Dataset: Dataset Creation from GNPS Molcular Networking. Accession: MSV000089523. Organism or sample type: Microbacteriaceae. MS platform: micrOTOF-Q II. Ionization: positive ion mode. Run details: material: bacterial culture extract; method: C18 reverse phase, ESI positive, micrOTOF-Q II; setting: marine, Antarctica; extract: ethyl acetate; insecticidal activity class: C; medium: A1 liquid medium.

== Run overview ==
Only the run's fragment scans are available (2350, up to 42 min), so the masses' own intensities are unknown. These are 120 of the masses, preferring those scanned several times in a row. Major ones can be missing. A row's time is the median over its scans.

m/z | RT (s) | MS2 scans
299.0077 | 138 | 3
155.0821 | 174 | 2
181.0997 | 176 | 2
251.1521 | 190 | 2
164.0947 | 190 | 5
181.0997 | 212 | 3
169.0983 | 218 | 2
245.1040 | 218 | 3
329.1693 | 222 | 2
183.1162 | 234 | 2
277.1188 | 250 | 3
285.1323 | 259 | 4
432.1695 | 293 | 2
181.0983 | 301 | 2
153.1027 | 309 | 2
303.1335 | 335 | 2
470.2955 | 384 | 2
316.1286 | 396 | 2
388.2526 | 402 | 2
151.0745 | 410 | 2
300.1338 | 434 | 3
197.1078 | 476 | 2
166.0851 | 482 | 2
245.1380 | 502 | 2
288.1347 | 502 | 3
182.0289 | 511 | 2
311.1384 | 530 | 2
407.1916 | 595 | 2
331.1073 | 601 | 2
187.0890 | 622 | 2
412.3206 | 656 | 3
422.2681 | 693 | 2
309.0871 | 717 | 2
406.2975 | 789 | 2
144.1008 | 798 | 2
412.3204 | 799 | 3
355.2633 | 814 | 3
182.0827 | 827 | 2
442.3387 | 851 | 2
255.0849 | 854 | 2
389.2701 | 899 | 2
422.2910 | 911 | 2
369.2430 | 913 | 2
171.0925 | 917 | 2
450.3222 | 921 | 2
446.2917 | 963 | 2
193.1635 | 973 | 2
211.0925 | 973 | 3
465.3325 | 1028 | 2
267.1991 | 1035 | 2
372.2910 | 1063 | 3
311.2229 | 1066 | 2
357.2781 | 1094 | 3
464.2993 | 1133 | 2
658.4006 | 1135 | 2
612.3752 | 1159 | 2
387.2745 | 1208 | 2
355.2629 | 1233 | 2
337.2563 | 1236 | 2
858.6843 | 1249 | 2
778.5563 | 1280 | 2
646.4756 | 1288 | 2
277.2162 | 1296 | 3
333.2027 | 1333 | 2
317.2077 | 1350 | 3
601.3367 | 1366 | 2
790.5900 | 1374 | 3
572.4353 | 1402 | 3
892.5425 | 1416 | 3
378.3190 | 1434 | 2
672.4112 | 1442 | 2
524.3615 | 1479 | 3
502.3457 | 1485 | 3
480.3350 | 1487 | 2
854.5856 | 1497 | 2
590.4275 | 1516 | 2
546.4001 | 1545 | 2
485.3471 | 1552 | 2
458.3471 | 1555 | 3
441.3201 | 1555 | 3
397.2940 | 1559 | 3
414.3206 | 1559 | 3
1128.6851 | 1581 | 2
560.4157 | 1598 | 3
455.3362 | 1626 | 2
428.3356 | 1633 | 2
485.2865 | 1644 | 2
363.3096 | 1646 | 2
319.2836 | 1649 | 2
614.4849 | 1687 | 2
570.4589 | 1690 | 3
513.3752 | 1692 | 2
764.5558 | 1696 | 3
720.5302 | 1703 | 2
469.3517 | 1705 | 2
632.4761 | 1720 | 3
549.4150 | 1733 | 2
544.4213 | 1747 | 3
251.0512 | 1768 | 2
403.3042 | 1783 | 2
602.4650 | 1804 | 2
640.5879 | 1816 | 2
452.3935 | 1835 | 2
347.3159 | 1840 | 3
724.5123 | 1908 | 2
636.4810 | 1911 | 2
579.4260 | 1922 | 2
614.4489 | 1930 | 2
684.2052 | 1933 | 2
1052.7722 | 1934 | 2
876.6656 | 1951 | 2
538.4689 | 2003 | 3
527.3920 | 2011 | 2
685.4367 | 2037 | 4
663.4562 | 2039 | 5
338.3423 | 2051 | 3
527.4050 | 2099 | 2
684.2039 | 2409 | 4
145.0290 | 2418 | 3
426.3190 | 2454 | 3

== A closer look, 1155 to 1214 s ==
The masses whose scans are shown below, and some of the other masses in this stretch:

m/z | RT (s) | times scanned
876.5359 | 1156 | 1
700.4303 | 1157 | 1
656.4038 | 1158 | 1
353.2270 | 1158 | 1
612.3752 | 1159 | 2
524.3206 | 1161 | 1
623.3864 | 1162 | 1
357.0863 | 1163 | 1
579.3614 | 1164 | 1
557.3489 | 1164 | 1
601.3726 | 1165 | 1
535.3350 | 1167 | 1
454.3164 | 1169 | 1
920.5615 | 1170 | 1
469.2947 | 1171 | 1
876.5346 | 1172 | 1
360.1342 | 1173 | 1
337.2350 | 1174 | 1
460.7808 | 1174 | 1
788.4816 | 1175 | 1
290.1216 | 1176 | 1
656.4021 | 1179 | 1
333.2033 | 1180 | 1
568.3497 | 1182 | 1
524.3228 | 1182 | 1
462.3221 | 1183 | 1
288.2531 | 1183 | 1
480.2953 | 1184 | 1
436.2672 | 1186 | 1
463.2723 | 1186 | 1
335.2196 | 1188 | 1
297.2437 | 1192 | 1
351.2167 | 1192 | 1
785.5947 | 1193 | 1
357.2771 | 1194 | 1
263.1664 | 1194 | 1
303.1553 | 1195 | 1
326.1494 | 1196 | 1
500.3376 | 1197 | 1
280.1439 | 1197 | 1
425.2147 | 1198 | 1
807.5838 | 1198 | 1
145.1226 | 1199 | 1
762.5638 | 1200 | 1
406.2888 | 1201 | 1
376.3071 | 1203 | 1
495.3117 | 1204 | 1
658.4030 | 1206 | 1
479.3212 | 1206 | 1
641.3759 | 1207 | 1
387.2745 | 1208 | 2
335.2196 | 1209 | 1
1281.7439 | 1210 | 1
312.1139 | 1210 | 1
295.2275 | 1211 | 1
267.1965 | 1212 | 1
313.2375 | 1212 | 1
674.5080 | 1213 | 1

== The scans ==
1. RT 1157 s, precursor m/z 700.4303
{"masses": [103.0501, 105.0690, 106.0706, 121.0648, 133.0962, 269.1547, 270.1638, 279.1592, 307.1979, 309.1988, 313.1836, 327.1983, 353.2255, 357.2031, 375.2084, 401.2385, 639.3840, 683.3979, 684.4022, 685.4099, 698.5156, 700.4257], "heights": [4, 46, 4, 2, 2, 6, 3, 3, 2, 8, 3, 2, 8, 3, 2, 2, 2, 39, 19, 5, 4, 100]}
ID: Neutral losses: NH3 to 683.3979. Small ions: 105.0690 C8H9+.

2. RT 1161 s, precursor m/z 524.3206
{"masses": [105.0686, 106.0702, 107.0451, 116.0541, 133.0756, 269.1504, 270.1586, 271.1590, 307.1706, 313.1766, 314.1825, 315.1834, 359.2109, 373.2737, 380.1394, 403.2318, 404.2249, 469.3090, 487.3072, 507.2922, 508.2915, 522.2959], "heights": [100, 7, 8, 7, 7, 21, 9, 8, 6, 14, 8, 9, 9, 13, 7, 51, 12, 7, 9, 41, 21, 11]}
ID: Neutral losses: NH3 to 507.2922. Small ions: 133.0756 C8H9N2+, 105.0686 C8H9+.

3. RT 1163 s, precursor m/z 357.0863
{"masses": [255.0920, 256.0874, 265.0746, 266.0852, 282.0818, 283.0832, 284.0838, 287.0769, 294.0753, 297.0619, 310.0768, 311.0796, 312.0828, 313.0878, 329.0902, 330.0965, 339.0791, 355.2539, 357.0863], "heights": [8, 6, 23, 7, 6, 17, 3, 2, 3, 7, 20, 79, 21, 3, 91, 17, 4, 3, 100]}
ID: Neutral losses: CO to 329.0902, CH2O2 to 311.0796, C2H2O3 to 283.0832.

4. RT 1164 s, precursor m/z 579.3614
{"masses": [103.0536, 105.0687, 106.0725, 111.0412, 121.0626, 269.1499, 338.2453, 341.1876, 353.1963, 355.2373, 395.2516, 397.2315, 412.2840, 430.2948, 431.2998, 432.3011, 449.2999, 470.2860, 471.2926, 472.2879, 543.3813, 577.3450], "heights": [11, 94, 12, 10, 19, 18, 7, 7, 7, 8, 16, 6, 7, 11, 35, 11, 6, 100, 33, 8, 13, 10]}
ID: Neutral losses: HCl to 543.3813. Small ions: 105.0687 C8H9+, 103.0536 C8H7+.

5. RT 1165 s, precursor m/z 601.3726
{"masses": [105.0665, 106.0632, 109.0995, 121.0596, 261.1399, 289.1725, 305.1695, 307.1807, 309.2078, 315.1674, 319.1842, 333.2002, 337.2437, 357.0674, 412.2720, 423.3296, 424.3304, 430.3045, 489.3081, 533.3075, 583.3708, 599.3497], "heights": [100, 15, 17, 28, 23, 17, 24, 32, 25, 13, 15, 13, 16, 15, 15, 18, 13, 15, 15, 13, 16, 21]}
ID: Neutral losses: C5H8 to 533.3075.

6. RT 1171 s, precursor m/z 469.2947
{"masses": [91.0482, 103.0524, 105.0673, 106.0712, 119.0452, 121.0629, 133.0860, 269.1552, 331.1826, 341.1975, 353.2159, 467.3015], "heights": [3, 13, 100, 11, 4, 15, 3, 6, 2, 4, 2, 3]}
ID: Ion formula probably C27H42NaO5+. This ion alone may not settle the call. Estimated probability 0.51.

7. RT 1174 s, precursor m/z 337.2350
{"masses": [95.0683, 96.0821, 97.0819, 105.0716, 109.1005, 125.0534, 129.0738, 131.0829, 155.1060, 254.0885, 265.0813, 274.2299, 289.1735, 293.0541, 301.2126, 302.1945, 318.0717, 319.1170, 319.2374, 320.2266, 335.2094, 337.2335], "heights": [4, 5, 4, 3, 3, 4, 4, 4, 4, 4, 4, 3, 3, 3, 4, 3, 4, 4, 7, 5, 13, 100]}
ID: Neutral losses: 2 H2O to 301.2126. Small ions: 155.1060 C9H15O2+, 109.1005 C8H13+.

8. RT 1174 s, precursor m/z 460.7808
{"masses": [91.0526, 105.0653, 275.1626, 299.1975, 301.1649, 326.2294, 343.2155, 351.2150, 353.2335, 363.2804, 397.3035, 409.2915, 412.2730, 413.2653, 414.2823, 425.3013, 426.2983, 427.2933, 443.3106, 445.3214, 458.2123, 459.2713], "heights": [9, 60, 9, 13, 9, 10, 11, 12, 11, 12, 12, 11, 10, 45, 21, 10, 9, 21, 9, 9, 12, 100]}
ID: Small ions: 105.0653 C3H9N2O2+.

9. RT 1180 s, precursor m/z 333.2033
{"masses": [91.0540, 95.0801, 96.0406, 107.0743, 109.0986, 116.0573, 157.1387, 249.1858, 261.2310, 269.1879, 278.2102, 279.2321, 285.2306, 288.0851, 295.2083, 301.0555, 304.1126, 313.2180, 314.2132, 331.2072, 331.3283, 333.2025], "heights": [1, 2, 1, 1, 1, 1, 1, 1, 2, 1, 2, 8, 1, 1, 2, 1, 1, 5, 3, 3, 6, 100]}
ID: Small ions: 91.0540 C7H7+.

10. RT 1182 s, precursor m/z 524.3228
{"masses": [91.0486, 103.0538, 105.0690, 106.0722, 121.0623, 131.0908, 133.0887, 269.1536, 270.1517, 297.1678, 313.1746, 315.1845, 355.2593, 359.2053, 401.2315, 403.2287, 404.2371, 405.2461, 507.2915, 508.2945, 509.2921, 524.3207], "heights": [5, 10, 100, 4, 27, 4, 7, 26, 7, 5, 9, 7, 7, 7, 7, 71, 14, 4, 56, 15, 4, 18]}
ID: Neutral losses: NH3 to 507.2915. Small ions: 105.0690 C8H9+, 103.0538 C8H7+.

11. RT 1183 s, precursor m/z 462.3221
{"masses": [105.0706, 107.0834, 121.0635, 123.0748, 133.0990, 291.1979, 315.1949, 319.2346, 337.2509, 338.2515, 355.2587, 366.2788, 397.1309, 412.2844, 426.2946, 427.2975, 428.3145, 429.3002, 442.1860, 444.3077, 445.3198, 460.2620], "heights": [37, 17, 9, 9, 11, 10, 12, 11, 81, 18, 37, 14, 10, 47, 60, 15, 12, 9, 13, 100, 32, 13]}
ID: Composition C27H44NO5+; not identified further.

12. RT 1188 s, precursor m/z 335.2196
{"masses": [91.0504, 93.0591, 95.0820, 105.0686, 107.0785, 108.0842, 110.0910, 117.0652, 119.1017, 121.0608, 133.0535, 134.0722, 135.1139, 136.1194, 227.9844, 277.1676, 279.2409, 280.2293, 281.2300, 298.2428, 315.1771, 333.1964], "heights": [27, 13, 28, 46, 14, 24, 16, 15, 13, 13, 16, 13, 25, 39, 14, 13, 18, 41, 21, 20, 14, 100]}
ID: Small ions: 117.0652 C4H9N2O2+, 105.0686 C8H9+.

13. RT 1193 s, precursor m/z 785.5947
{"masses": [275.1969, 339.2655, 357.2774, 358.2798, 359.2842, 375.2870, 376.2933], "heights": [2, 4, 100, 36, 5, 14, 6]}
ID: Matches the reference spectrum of Deoxycholic acid. Formula C24H40O4, ion [2M+H]+, structure CC(CCC(=O)O)C1CCC2C3CCC4CC(O)CCC4(C)C3CC(O)C12C. Alternative with the same formula: ChenoDeoxyCholic acid (CC(CCC(=O)O)C1CCC2C3C(O)CC4CC(O)CCC4(C)C3CCC12C).
Peak assignments: 339.2655: C24H35O+ | 357.2774: C24H37O2+ | 375.2870: C24H39O3+

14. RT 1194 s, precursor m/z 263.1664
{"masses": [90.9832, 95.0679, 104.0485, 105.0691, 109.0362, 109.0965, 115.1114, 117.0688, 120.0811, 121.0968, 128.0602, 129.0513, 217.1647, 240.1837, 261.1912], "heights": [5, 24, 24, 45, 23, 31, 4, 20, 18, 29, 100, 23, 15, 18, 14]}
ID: No confident match or formula.

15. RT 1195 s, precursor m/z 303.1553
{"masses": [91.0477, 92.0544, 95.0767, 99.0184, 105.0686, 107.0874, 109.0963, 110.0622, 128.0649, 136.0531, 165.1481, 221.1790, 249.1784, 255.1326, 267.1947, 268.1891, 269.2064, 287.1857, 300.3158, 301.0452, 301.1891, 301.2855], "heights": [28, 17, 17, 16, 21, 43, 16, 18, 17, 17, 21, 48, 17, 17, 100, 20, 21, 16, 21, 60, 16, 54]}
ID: Small ions: 105.0686 C8H9+, 99.0184 C3H3N2O2+.

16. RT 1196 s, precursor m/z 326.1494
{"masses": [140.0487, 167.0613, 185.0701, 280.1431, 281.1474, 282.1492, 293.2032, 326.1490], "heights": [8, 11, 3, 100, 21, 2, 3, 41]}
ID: Ion C18H20N3O3+, likely [M+H]+ of C18H19N3O3; structure open. Estimated probability 0.95.
Ranked candidates for C18H19N3O3 [M+H]+: CCC(C)C(NC(=O)c1cc2c(cn1)[nH]c1ccccc12)C(=O)O: 12% | CCC(C)C(NC(=O)c1nccc2c1[nH]c1ccccc12)C(=O)O (in silico): 9% | CC(C)CC(NC(=O)c1cc2c(cn1)[nH]c1ccccc12)C(=O)O: 5% | other: 74%
Peak assignments: 140.0487: C10H6N+ loss of C8H14N2O3 | 280.1431: C17H18N3O+ loss of CH2O2 | 326.1490: C18H20N3O3+ precursor

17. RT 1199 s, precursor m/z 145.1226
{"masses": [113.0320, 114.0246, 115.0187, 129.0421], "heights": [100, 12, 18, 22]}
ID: Ion C8H17O2+, likely [M+H]+ of C8H16O2; structure open. Some main peaks are unassigned, so the spectrum may be mixed.

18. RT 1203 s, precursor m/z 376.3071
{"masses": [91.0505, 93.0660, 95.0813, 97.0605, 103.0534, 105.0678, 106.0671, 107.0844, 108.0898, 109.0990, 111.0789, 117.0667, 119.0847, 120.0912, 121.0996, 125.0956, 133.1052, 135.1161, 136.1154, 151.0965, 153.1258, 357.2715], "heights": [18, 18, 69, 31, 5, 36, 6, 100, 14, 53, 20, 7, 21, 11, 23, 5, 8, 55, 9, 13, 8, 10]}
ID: Small ions: 135.1161 C10H15+, 125.0956 C8H13O+, 119.0847 C9H11+, 107.0844 C8H11+, 103.0534 C8H7+.

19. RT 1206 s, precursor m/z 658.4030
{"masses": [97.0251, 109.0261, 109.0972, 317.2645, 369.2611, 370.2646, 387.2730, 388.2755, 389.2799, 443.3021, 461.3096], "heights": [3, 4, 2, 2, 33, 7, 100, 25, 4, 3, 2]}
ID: Ion formula probably C30H60NO14+.
Peak assignments: 387.2730: C21H39O6+

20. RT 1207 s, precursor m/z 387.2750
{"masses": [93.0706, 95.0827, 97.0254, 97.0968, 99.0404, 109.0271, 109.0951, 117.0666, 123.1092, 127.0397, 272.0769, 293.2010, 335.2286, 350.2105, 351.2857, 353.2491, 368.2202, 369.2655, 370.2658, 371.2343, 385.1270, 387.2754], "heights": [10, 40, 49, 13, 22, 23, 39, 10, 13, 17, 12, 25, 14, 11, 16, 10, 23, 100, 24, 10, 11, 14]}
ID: Unknown.

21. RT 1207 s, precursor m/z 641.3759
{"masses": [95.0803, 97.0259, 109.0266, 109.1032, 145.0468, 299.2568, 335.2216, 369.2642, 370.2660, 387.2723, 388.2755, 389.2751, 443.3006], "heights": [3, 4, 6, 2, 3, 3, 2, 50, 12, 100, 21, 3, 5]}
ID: Ion C30H57O14+, likely [M+H]+ of C30H56O14; structure open. This scan alone may not settle the call. Estimated probability 0.91.
Peak assignments: 387.2723: C21H39O6+

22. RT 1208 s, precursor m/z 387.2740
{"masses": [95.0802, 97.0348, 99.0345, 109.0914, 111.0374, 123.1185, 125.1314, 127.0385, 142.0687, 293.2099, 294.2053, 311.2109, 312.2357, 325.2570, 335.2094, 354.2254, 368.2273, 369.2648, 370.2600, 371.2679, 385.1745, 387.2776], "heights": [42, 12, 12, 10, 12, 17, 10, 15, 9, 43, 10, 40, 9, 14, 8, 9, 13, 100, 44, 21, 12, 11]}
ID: Small ions: 127.0385 C6H7O3+, 125.1314 C9H17+.

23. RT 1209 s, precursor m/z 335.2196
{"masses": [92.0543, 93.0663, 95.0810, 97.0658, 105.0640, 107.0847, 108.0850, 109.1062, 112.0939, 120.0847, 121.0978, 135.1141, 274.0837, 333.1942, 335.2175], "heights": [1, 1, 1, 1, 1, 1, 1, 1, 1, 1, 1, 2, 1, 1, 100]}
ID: Ion formula probably C18H32NaO4+.

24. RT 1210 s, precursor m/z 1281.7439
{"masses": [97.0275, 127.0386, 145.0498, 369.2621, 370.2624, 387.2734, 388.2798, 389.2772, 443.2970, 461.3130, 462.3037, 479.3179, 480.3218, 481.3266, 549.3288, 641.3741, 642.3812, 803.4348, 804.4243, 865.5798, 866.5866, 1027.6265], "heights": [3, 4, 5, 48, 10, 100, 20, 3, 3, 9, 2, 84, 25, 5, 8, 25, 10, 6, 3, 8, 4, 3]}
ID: Comes out with scan 21, and the two masses fit one molecule, C30H56O14, as [M+H]+ there and [2M+H]+ here. So this ion is probably C60H113O28+.
Peak assignments: 145.0498: C6H9O4+ | 369.2621: C21H37O5+ | 387.2734: C21H39O6+ | 479.3179: C24H47O9+ | 865.5798: C45H85O15+

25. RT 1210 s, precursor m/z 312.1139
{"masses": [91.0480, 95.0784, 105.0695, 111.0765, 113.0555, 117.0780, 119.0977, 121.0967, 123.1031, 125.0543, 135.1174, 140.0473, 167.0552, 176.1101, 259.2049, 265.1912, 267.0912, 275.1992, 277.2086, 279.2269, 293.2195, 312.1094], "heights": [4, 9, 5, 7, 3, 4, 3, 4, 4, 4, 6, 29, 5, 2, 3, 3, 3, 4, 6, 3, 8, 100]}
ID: Small ions: 105.0695 C8H9+.

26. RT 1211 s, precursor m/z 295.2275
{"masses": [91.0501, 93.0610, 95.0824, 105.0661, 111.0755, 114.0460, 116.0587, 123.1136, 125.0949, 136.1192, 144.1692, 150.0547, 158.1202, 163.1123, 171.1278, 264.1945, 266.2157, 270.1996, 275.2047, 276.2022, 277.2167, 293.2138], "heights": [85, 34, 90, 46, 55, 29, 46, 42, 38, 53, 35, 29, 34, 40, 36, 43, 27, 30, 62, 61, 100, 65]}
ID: Ion formula probably C18H31O3+. Some main peaks are unassigned, so the spectrum may be mixed.

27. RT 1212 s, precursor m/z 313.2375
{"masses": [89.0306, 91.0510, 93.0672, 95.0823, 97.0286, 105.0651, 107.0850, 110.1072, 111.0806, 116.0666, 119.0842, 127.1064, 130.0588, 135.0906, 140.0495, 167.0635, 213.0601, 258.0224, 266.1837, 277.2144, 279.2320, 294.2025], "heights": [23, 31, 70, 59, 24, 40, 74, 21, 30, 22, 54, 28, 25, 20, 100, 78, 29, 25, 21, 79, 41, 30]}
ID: Ion C18H33O4+, likely [M+H]+ of C18H32O4; structure open.

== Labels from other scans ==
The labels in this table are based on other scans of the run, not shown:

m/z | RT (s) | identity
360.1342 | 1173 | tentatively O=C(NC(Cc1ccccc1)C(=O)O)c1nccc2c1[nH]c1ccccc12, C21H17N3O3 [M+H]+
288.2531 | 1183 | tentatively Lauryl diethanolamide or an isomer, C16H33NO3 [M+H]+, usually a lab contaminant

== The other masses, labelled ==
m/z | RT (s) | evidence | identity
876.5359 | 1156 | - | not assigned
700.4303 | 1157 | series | likely a PEG-type polymer or detergent, in a series with steps of C2H4O
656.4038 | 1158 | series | likely a PEG-type polymer or detergent, in a series with steps of C2H4O
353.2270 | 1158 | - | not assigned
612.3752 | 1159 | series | likely a PEG-type polymer or detergent, in a series with steps of C2H4O
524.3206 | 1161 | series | likely a PEG-type polymer or detergent, in a series with steps of C2H4O
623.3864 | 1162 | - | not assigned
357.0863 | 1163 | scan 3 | not assigned
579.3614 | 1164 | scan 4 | not assigned
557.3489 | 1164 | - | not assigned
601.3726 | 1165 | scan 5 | not assigned
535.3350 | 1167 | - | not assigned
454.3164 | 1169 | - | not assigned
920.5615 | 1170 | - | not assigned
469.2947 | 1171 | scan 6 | tentatively C27H42NaO5+
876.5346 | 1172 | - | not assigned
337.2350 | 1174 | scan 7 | not assigned
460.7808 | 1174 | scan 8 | not assigned
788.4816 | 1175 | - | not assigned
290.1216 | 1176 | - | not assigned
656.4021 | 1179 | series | likely a PEG-type polymer or detergent, in a series with steps of C2H4O
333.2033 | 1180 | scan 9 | not assigned
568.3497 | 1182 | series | likely a PEG-type polymer or detergent, in a series with steps of C2H4O
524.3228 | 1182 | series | likely a PEG-type polymer or detergent, in a series with steps of C2H4O
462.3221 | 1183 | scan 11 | probably C27H44NO5+
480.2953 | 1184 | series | likely a PEG-type polymer or detergent, in a series with steps of C2H4O
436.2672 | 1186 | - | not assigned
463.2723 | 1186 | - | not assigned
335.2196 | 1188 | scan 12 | not assigned
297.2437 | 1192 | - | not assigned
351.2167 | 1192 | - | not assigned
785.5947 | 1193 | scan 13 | putatively Deoxycholic acid or an isomer, C24H40O4 [2M+H]+
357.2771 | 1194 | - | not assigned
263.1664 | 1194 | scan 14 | not assigned
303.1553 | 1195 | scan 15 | not assigned
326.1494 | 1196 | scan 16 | probably C18H19N3O3 [M+H]+
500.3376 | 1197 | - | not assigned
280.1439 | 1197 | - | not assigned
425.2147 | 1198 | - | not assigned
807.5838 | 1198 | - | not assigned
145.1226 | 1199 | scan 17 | probably C8H16O2 [M+H]+ (the spectrum may be mixed)
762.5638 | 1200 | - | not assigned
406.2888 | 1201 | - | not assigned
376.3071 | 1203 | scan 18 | not assigned
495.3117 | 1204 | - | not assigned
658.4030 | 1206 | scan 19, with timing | probably [M+NH4]+ of the molecule that gives 641.3759 (C30H56O14)
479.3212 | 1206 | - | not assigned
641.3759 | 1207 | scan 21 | probably C30H56O14 [M+H]+
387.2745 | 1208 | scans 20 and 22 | not assigned
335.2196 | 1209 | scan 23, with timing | probably [M+Na]+ of the molecule that gives 313.2375 (C18H32O4)
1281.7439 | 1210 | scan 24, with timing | probably [2M+H]+ of the molecule that gives 641.3759 (C30H56O14)
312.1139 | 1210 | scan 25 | not assigned
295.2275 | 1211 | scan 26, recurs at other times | tentatively C18H31O3+ (the spectrum may be mixed) (perhaps background, or a peak's tail)
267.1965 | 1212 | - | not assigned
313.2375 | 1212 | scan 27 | probably C18H32O4 [M+H]+
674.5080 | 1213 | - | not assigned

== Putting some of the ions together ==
- At 1207 s, 3 masses probably come from one molecule, C30H56O14: 641.3759 [M+H]+, 658.4030 [M+NH4]+ and 1281.7439 [2M+H]+.
- At 1212 s, 2 masses probably come from one molecule, C18H32O4: 313.2375 [M+H]+ and 335.2196 [M+Na]+.